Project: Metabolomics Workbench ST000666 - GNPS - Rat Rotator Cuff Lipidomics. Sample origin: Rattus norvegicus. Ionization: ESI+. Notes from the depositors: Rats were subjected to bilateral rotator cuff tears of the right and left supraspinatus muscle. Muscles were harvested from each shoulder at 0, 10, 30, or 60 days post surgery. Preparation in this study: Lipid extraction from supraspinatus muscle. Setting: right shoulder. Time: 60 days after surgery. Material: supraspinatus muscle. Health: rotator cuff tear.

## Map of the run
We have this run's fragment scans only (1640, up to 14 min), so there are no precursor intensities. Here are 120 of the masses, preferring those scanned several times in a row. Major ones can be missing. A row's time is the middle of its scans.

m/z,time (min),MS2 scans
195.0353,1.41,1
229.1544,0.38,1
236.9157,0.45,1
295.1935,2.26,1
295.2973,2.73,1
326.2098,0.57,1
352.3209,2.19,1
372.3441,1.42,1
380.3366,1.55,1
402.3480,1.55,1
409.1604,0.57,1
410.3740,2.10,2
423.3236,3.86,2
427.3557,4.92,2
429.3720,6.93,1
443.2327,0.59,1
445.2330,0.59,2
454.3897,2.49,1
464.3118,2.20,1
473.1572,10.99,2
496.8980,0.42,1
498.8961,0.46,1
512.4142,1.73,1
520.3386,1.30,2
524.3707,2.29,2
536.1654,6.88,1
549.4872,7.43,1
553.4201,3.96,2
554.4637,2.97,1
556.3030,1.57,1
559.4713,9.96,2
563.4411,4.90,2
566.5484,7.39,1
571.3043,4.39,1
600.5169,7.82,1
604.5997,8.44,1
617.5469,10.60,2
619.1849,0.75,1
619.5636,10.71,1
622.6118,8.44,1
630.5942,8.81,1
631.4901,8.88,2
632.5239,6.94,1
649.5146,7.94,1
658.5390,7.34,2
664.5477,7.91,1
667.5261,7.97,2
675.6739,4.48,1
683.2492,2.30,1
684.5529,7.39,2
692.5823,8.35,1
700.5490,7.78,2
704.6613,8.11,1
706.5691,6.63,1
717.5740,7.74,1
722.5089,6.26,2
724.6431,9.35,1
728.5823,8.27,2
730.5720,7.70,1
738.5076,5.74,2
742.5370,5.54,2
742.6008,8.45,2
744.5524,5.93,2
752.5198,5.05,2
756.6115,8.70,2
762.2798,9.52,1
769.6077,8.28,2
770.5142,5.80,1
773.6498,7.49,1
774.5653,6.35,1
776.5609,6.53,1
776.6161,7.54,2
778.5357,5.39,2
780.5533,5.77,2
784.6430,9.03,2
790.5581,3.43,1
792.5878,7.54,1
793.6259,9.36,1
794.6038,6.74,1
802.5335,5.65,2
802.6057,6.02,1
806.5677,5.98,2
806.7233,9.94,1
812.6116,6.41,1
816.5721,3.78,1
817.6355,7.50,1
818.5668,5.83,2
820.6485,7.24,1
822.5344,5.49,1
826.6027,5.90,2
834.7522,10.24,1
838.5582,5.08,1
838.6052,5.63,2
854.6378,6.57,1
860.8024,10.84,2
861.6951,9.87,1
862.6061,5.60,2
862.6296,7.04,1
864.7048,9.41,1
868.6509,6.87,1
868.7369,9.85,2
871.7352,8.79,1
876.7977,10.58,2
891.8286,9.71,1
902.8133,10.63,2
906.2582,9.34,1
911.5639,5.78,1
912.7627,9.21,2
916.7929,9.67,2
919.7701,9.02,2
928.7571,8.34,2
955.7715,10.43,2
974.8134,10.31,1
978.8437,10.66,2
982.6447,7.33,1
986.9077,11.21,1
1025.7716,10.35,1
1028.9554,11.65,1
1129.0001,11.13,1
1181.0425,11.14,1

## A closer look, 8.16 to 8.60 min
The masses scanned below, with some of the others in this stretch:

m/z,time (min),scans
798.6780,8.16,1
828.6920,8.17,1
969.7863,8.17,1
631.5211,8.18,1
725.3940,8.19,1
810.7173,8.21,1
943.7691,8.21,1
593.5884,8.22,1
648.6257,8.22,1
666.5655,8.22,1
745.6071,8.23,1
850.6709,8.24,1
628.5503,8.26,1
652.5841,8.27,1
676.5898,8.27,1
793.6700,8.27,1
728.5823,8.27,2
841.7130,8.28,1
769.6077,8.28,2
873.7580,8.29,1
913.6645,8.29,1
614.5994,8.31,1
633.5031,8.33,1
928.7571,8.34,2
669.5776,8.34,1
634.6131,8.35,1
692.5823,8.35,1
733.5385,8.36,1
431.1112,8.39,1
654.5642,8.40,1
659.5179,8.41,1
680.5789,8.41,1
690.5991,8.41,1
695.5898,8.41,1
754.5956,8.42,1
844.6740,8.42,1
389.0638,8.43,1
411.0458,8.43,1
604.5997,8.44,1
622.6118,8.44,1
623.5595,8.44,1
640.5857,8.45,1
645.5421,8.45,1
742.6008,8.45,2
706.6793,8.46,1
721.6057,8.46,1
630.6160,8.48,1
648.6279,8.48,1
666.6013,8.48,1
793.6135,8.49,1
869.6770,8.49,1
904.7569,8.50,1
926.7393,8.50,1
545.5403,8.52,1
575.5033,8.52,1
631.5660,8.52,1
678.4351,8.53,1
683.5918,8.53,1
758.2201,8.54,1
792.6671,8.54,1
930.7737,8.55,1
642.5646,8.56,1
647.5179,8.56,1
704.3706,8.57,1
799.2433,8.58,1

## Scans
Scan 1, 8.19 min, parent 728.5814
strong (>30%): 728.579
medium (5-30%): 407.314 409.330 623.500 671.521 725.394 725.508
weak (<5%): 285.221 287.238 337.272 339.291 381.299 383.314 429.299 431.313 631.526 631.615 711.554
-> Ion formula probably C45H78NO6+. This scan alone may not settle the call.

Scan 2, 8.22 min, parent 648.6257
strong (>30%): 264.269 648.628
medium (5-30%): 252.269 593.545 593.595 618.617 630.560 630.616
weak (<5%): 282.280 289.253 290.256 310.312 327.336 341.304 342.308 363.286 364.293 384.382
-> Lipid: Cer 18:1;O2/24:1 (C42H81NO3, [M+H]+).
Peaks: 252.269 C17H34N+; 264.269 C18H34N+; 282.280 C18H36NO+; 289.253 C20H33O+; 310.312 C20H40NO+; 341.304 C21H41O3+; 384.382 C24H50NO2+; 618.617 C41H80NO2+ (loss of CH2O); 630.616 C42H80NO2+ (loss of H2O); 648.628 C42H82NO3+ (precursor)

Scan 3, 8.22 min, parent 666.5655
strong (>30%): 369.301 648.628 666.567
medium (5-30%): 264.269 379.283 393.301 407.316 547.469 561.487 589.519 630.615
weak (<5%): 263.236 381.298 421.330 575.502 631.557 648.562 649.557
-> Ion formula probably C40H76NO6+.
Peaks: 263.236 C18H31O+; 264.269 C18H34N+; 369.301 C22H41O4+; 379.283 C23H39O4+; 393.301 C24H41O4+; 407.316 C25H43O4+; 421.330 C26H45O4+; 561.487 C36H65O4+ (loss of C4H11NO2); 575.502 C37H67O4+ (loss of C3H9NO2); 589.519 C38H69O4+ (loss of C2H7NO2); 666.567 C40H76NO6+ (precursor)

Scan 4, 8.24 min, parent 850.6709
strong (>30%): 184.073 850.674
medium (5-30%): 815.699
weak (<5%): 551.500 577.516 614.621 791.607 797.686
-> ether phosphatidylcholine; PC O-42:5; C50H92NO7P; [M+H]+.
Peaks: 184.073 C5H15NO4P+; 577.516 C37H69O4+; 850.674 C50H93NO7P+ (precursor)

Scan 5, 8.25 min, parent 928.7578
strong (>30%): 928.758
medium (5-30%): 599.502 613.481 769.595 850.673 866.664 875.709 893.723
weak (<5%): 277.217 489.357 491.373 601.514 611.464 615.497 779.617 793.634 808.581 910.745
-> Ion formula probably C57H102NO8+.
Peaks: 277.217 C18H29O2+; 489.357 C30H49O5+; 491.373 C30H51O5+; 599.502 C39H67O4+; 611.464 C39H63O5+; 613.481 C39H65O5+; 615.497 C39H67O5+; 769.595 C48H81O7+ (loss of C9H21NO); 850.673 C54H90O7+•; 875.709 C57H95O6+ (loss of 2 H2O + NH3); 893.723 C57H97O7+ (loss of H2O + NH3); 910.745 C57H100NO7+ (loss of H2O); 928.758 C57H102NO8+ (precursor)

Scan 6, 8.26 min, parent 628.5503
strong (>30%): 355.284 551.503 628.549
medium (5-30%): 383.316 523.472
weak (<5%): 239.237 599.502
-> The ion is C37H74NO6+. Likely class: Glycerolipids.
Peaks: 239.237 C16H31O+; 355.284 C21H39O4+; 383.316 C23H43O4+; 523.472 C33H63O4+ (loss of C4H11NO2); 551.503 C35H67O4+ (loss of C2H7NO2); 628.549 C37H74NO6+ (precursor)

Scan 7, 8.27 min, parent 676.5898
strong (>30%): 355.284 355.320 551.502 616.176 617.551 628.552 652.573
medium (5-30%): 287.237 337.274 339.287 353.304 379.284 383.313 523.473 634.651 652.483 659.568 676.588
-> Ion formula probably C42H78NO5+. This scan alone may not settle the call.
Ranked candidates for C42H74O5 [M+NH4]+: CCCCCC=CCC=CCC=CCC=CCCCC(=O)OC(CCO)COC(=O)CCCCCCCCCCCCCCCCC 0.05; something else 0.95
Peaks: 287.237 C20H31O+; 337.274 C21H37O3+; 353.304 C22H41O3+; 355.284 C21H39O4+; 355.320 C22H43O3+; 379.284 C23H39O4+; 523.473 C33H63O4+ (loss of C9H15NO); 551.502 C35H67O4+ (loss of C7H11NO); 617.551 C40H73O4+ (loss of C2H5NO); 676.588 C42H78NO5+ (precursor)

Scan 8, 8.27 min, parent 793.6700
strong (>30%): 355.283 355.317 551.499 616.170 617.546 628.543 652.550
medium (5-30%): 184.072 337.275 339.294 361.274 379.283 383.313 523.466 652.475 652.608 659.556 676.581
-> Ion formula probably C52H89O5+.

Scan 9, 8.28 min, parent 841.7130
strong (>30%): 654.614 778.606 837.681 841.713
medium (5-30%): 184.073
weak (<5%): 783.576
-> Ion formula probably C49H98N2O6P+.

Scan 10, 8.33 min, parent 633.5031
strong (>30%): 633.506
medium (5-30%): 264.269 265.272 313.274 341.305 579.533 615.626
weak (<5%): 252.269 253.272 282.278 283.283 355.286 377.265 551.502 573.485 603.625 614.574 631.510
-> The ion is C37H70NaO6+. This ion alone may not settle the call.

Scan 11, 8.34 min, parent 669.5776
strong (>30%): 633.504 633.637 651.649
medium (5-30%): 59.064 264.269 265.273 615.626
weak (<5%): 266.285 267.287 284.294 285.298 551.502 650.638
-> Likely inorganic or metal-containing ion.

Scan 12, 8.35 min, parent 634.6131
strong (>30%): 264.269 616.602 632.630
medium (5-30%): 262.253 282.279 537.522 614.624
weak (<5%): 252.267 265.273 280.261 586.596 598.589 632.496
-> ceramide; Cer 41:2;O2; C41H79NO3; [M+H]+.
Peaks: 262.253 C18H32N+; 264.269 C18H34N+; 282.279 C18H36NO+; 537.522 C35H69O3+ (loss of C6H11N); 616.602 C41H78NO2+ (loss of H2O)

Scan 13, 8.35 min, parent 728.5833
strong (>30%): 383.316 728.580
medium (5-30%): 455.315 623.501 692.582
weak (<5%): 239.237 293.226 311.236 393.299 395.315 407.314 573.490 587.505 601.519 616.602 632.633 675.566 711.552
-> Likely formula C45H74O6 ([M+NH4]+, ion C45H78NO6+).
Peaks: 293.226 C22H29+; 311.236 C22H31O+; 383.316 C23H43O4+; 393.299 C24H41O4+; 395.315 C24H43O4+; 407.314 C25H43O4+; 455.315 C29H43O4+; 587.505 C38H67O4+ (loss of C7H11NO2); 601.519 C39H69O4+ (loss of C6H9NO2); 623.501 C41H67O4+ (loss of C4H11NO2); 728.580 C45H78NO6+ (precursor)

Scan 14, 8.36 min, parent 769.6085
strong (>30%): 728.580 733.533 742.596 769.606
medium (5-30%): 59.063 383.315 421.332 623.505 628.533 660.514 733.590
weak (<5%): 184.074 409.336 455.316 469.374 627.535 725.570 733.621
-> Ion formula probably C47H81N2O6+. This ion alone may not settle the call.

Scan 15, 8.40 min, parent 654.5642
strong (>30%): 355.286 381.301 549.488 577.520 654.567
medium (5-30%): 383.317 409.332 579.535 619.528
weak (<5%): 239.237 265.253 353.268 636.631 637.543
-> Likely formula C39H72O6 ([M+NH4]+, ion C39H76NO6+). Likely class: Glycerolipids.
Peaks: 355.286 C21H39O4+; 381.301 C23H41O4+; 383.317 C23H43O4+; 409.332 C25H45O4+; 549.488 C35H65O4+ (loss of C4H11NO2); 577.520 C37H69O4+ (loss of C2H7NO2); 579.535 C37H71O4+ (loss of C2H5NO2); 619.528 C39H71O5+ (loss of H2O + NH3); 654.567 C39H76NO6+ (precursor)

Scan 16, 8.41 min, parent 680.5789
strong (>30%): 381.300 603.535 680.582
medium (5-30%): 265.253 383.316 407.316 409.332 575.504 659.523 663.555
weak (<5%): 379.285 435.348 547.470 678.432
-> Lipid: TG 38:2 (C41H74O6, [M+NH4]+). Only the total of carbons and double bonds is known.
Peaks: 265.253 C18H33O+; 381.300 C23H41O4+; 383.316 C23H43O4+; 407.316 C25H43O4+; 409.332 C25H45O4+; 547.470 C35H63O4+ (loss of C6H15NO2); 575.504 C37H67O4+ (loss of C4H11NO2); 603.535 C39H71O4+ (loss of C2H7NO2); 663.555 C41H75O6+ (loss of NH3); 680.582 C41H78NO6+ (precursor)

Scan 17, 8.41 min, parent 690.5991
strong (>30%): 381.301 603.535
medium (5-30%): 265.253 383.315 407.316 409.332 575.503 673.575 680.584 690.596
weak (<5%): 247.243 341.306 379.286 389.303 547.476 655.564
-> The ion is C41H81NNaO5+. This ion alone may not settle the call.
Peaks: 265.253 C18H33O+; 341.306 C21H41O3+; 381.301 C23H41O4+; 409.332 C25H45O4+; 575.503 C35H68NaO4+ (loss of C6H13NO); 673.575 C41H78NaO5+ (loss of NH3); 690.596 C41H81NNaO5+ (precursor)

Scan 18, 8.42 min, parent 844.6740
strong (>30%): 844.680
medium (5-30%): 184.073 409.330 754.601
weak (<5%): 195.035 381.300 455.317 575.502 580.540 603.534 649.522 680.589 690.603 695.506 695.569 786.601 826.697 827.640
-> Level 3: PC 40:1 | C48H94NO8P | [M+H]+.
Peaks: 184.073 C5H15NO4P+; 381.300 C23H41O4+; 409.330 C25H45O4+; 455.317 C29H43O4+; 575.502 C37H67O4+; 603.534 C39H71O4+; 690.603 C43H80NO5+; 754.601 C48H83O4P+•; 786.601 C44H85NO8P+ (loss of C4H10); 844.680 C48H95NO8P+ (precursor)

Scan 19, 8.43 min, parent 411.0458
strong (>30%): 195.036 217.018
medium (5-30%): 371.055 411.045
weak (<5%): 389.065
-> Ion formula probably C31H7O2+. May be an in-source fragment. Some main peaks are unassigned, so the spectrum may be mixed.

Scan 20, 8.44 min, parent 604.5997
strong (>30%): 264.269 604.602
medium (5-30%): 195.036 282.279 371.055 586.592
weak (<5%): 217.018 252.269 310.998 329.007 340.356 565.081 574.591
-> The ion is C40H78NO2+. Likely class: Sphingolipids.
Peaks: 252.269 C17H34N+; 264.269 C18H34N+; 282.279 C18H36NO+; 586.592 C40H76NO+ (loss of H2O); 604.602 C40H78NO2+ (precursor)

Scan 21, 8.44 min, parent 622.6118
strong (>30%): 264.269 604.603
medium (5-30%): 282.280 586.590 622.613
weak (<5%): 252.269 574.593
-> Lipid: Cer 18:1;O2/22:0 (C40H79NO3, [M+H]+). Double-bond positions are not determined.
Peaks: 252.269 C17H34N+; 264.269 C18H34N+; 282.280 C18H36NO+; 586.590 C40H76NO+ (loss of 2 H2O); 604.603 C40H78NO2+ (loss of H2O); 622.613 C40H80NO3+ (precursor)

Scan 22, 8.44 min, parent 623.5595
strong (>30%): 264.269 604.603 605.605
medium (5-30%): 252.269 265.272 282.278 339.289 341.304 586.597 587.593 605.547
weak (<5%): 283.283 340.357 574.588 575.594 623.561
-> Ion formula probably C39H75O5+. Some main peaks are unassigned, so the spectrum may be mixed.

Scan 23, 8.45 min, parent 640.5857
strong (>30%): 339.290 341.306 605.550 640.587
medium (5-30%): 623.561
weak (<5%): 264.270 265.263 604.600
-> DG 18:0_18:1, C39H74O5, [M+NH4]+; diacylglycerol by its class-specific fragments.
Peaks: 339.290 C21H39O3+; 341.306 C21H41O3+; 605.550 C39H73O4+ (loss of H2O + NH3); 623.561 C39H75O5+ (loss of NH3); 640.587 C39H78NO5+ (precursor)

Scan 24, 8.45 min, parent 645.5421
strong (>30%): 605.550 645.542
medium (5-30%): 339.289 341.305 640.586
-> Elutes with scan 23, and together they fit one molecule, C39H74O5, as [M+NH4]+ there and [M+Na]+ here. The ion is then C39H74NaO5+.
Peaks: 341.305 C21H41O3+; 645.542 C39H74NaO5+ (precursor)

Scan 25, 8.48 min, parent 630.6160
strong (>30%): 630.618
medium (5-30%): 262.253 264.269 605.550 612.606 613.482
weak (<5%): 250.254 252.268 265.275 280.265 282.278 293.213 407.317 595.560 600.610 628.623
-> The ion is C42H80NO2+.
Peaks: 252.268 C17H34N+; 262.253 C18H32N+; 264.269 C18H34N+; 282.278 C18H36NO+; 600.610 C41H78NO+ (loss of CH2O); 612.606 C42H78NO+ (loss of H2O); 630.618 C42H80NO2+ (precursor)

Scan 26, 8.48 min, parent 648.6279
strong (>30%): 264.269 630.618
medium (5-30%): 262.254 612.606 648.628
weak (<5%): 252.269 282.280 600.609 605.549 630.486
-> Fragments are those of a ceramide. Mass fits Cer 42:2;O2, C42H81NO3, as [M+H]+.
Peaks: 262.254 C18H32N+; 264.269 C18H34N+; 282.280 C18H36NO+; 612.606 C42H78NO+ (loss of 2 H2O); 630.618 C42H80NO2+ (loss of H2O); 648.628 C42H82NO3+ (precursor)

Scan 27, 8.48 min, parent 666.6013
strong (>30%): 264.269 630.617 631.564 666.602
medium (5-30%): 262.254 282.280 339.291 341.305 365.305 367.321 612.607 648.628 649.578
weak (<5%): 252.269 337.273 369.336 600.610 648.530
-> The ion is C41H80NO5+. Likely class: Glycerolipids.
Peaks: 262.254 C18H32N+; 264.269 C18H34N+; 282.280 C18H36NO+; 339.291 C21H39O3+; 341.305 C21H41O3+; 365.305 C23H41O3+; 367.321 C23H43O3+; 631.564 C41H75O4+ (loss of H2O + NH3); 649.578 C41H77O5+ (loss of NH3); 666.602 C41H80NO5+ (precursor)

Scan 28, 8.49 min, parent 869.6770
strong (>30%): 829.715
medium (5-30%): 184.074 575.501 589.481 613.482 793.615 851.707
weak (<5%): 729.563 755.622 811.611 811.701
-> Ion formula probably C49H94N2O8P+. This scan alone may not settle the call.

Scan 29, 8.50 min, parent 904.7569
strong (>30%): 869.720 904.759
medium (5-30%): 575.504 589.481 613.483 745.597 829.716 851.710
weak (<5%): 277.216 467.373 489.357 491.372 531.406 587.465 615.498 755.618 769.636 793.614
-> The ion is C55H102NO8+. Likely class: Glycerolipids.
Peaks: 277.216 C18H29O2+; 489.357 C30H49O5+; 491.372 C30H51O5+; 575.504 C37H67O4+; 587.465 C37H63O5+; 589.481 C37H65O5+; 615.498 C39H67O5+; 745.597 C46H81O7+ (loss of C9H21NO); 829.716 C52H95NO6+•; 851.710 C55H95O6+ (loss of 2 H2O + NH3); 869.720 C55H97O7+ (loss of H2O + NH3); 904.759 C55H102NO8+ (precursor)

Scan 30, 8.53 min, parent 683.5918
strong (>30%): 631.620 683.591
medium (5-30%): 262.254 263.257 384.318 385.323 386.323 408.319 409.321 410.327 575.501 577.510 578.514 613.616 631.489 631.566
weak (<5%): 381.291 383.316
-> Ion formula probably C40H79N2O6+. This ion alone may not settle the call.

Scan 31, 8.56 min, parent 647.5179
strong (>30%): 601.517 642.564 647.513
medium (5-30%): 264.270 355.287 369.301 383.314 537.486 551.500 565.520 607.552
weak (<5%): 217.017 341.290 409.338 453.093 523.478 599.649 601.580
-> Ion formula probably C38H72NaO6+.
Peaks: 355.287 C21H39O4+; 369.301 C22H41O4+; 551.500 C33H68NaO4+ (loss of C5H4O2); 601.517 C37H70NaO4+ (loss of CH2O2)

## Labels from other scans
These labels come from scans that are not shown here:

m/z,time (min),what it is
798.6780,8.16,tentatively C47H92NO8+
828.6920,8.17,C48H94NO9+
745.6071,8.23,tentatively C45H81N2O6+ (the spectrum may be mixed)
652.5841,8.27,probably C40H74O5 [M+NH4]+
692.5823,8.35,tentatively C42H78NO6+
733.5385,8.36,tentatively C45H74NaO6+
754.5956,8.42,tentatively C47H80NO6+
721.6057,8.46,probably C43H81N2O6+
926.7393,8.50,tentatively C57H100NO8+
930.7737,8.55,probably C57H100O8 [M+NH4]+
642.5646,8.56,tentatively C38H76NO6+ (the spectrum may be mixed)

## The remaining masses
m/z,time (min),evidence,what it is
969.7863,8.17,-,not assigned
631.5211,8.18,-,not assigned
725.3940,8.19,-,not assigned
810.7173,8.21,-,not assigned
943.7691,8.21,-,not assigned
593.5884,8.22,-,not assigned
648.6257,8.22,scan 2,"Cer 18:1;O2/24:1, C42H81NO3 [M+H]+"
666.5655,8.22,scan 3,tentatively C40H76NO6+
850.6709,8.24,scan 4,"PC O-42:5, C50H92NO7P [M+H]+"
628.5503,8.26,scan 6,C37H74NO6+
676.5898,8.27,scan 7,tentatively C42H78NO5+
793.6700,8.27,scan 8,tentatively C52H89O5+
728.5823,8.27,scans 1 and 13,probably C45H74O6 [M+NH4]+
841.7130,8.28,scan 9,tentatively C49H98N2O6P+
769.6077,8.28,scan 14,tentatively C47H81N2O6+
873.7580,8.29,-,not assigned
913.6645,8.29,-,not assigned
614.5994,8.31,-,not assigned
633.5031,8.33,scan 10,probably C37H70NaO6+
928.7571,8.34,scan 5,tentatively C57H102NO8+
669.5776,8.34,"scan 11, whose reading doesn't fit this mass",not assigned
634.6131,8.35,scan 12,"Cer 41:2;O2, C41H79NO3 [M+H]+"
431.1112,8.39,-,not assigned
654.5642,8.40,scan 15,probably C39H72O6 [M+NH4]+
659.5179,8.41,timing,probably [M+Na]+ of the molecule that gives 654.5642 (C39H72O6)
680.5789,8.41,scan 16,"TG 38:2, C41H74O6 [M+NH4]+"
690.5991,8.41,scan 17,probably C41H81NNaO5+
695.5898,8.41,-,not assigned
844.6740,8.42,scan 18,"PC 40:1, C48H94NO8P [M+H]+"
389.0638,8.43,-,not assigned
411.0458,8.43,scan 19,tentatively C31H7O2+ (the spectrum may be mixed)
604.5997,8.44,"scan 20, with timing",probably [M+H-H2O]+ of the molecule that gives 622.6118 (Cer 18:1;O2/22:0)
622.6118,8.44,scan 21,"Cer 18:1;O2/22:0, C40H79NO3 [M+H]+"
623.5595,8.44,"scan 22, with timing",probably [M+H]+ of the molecule that gives 640.5857 (DG 18:0_18:1)
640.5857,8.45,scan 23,"DG 18:0_18:1, C39H74O5 [M+NH4]+"
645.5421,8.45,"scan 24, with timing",probably [M+Na]+ of the molecule that gives 640.5857 (DG 18:0_18:1)
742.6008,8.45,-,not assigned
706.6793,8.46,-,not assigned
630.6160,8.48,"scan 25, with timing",probably [M+H-H2O]+ of the molecule that gives 648.6279 (Cer 42:2;O2)
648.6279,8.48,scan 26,"Cer 42:2;O2, C42H81NO3 [M+H]+"
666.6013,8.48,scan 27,C41H80NO5+
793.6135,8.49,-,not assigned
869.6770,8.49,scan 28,tentatively C49H94N2O8P+
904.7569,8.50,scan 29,C55H102NO8+
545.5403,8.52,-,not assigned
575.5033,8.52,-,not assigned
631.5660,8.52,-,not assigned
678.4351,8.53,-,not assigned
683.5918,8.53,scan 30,tentatively C40H79N2O6+
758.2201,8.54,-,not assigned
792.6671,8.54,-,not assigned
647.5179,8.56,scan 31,tentatively C38H72NaO6+
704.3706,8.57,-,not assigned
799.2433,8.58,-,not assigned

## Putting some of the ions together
- At 8.40 min, 2 masses probably come from one molecule, C39H72O6: 654.5642 [M+NH4]+ and 659.5179 [M+Na]+.
- At 8.44 min, 2 masses probably come from one molecule, Cer 18:1;O2/22:0 (C40H79NO3): 622.6118 [M+H]+ and 604.5997 [M+H-H2O]+.
- At 8.45 min, 3 masses probably come from one molecule, DG 18:0_18:1 (C39H74O5): 640.5857 [M+NH4]+, 623.5595 [M+H]+ and 645.5421 [M+Na]+.
- At 8.48 min, 2 masses probably come from one molecule, Cer 42:2;O2 (C42H81NO3): 648.6279 [M+H]+ and 630.6160 [M+H-H2O]+.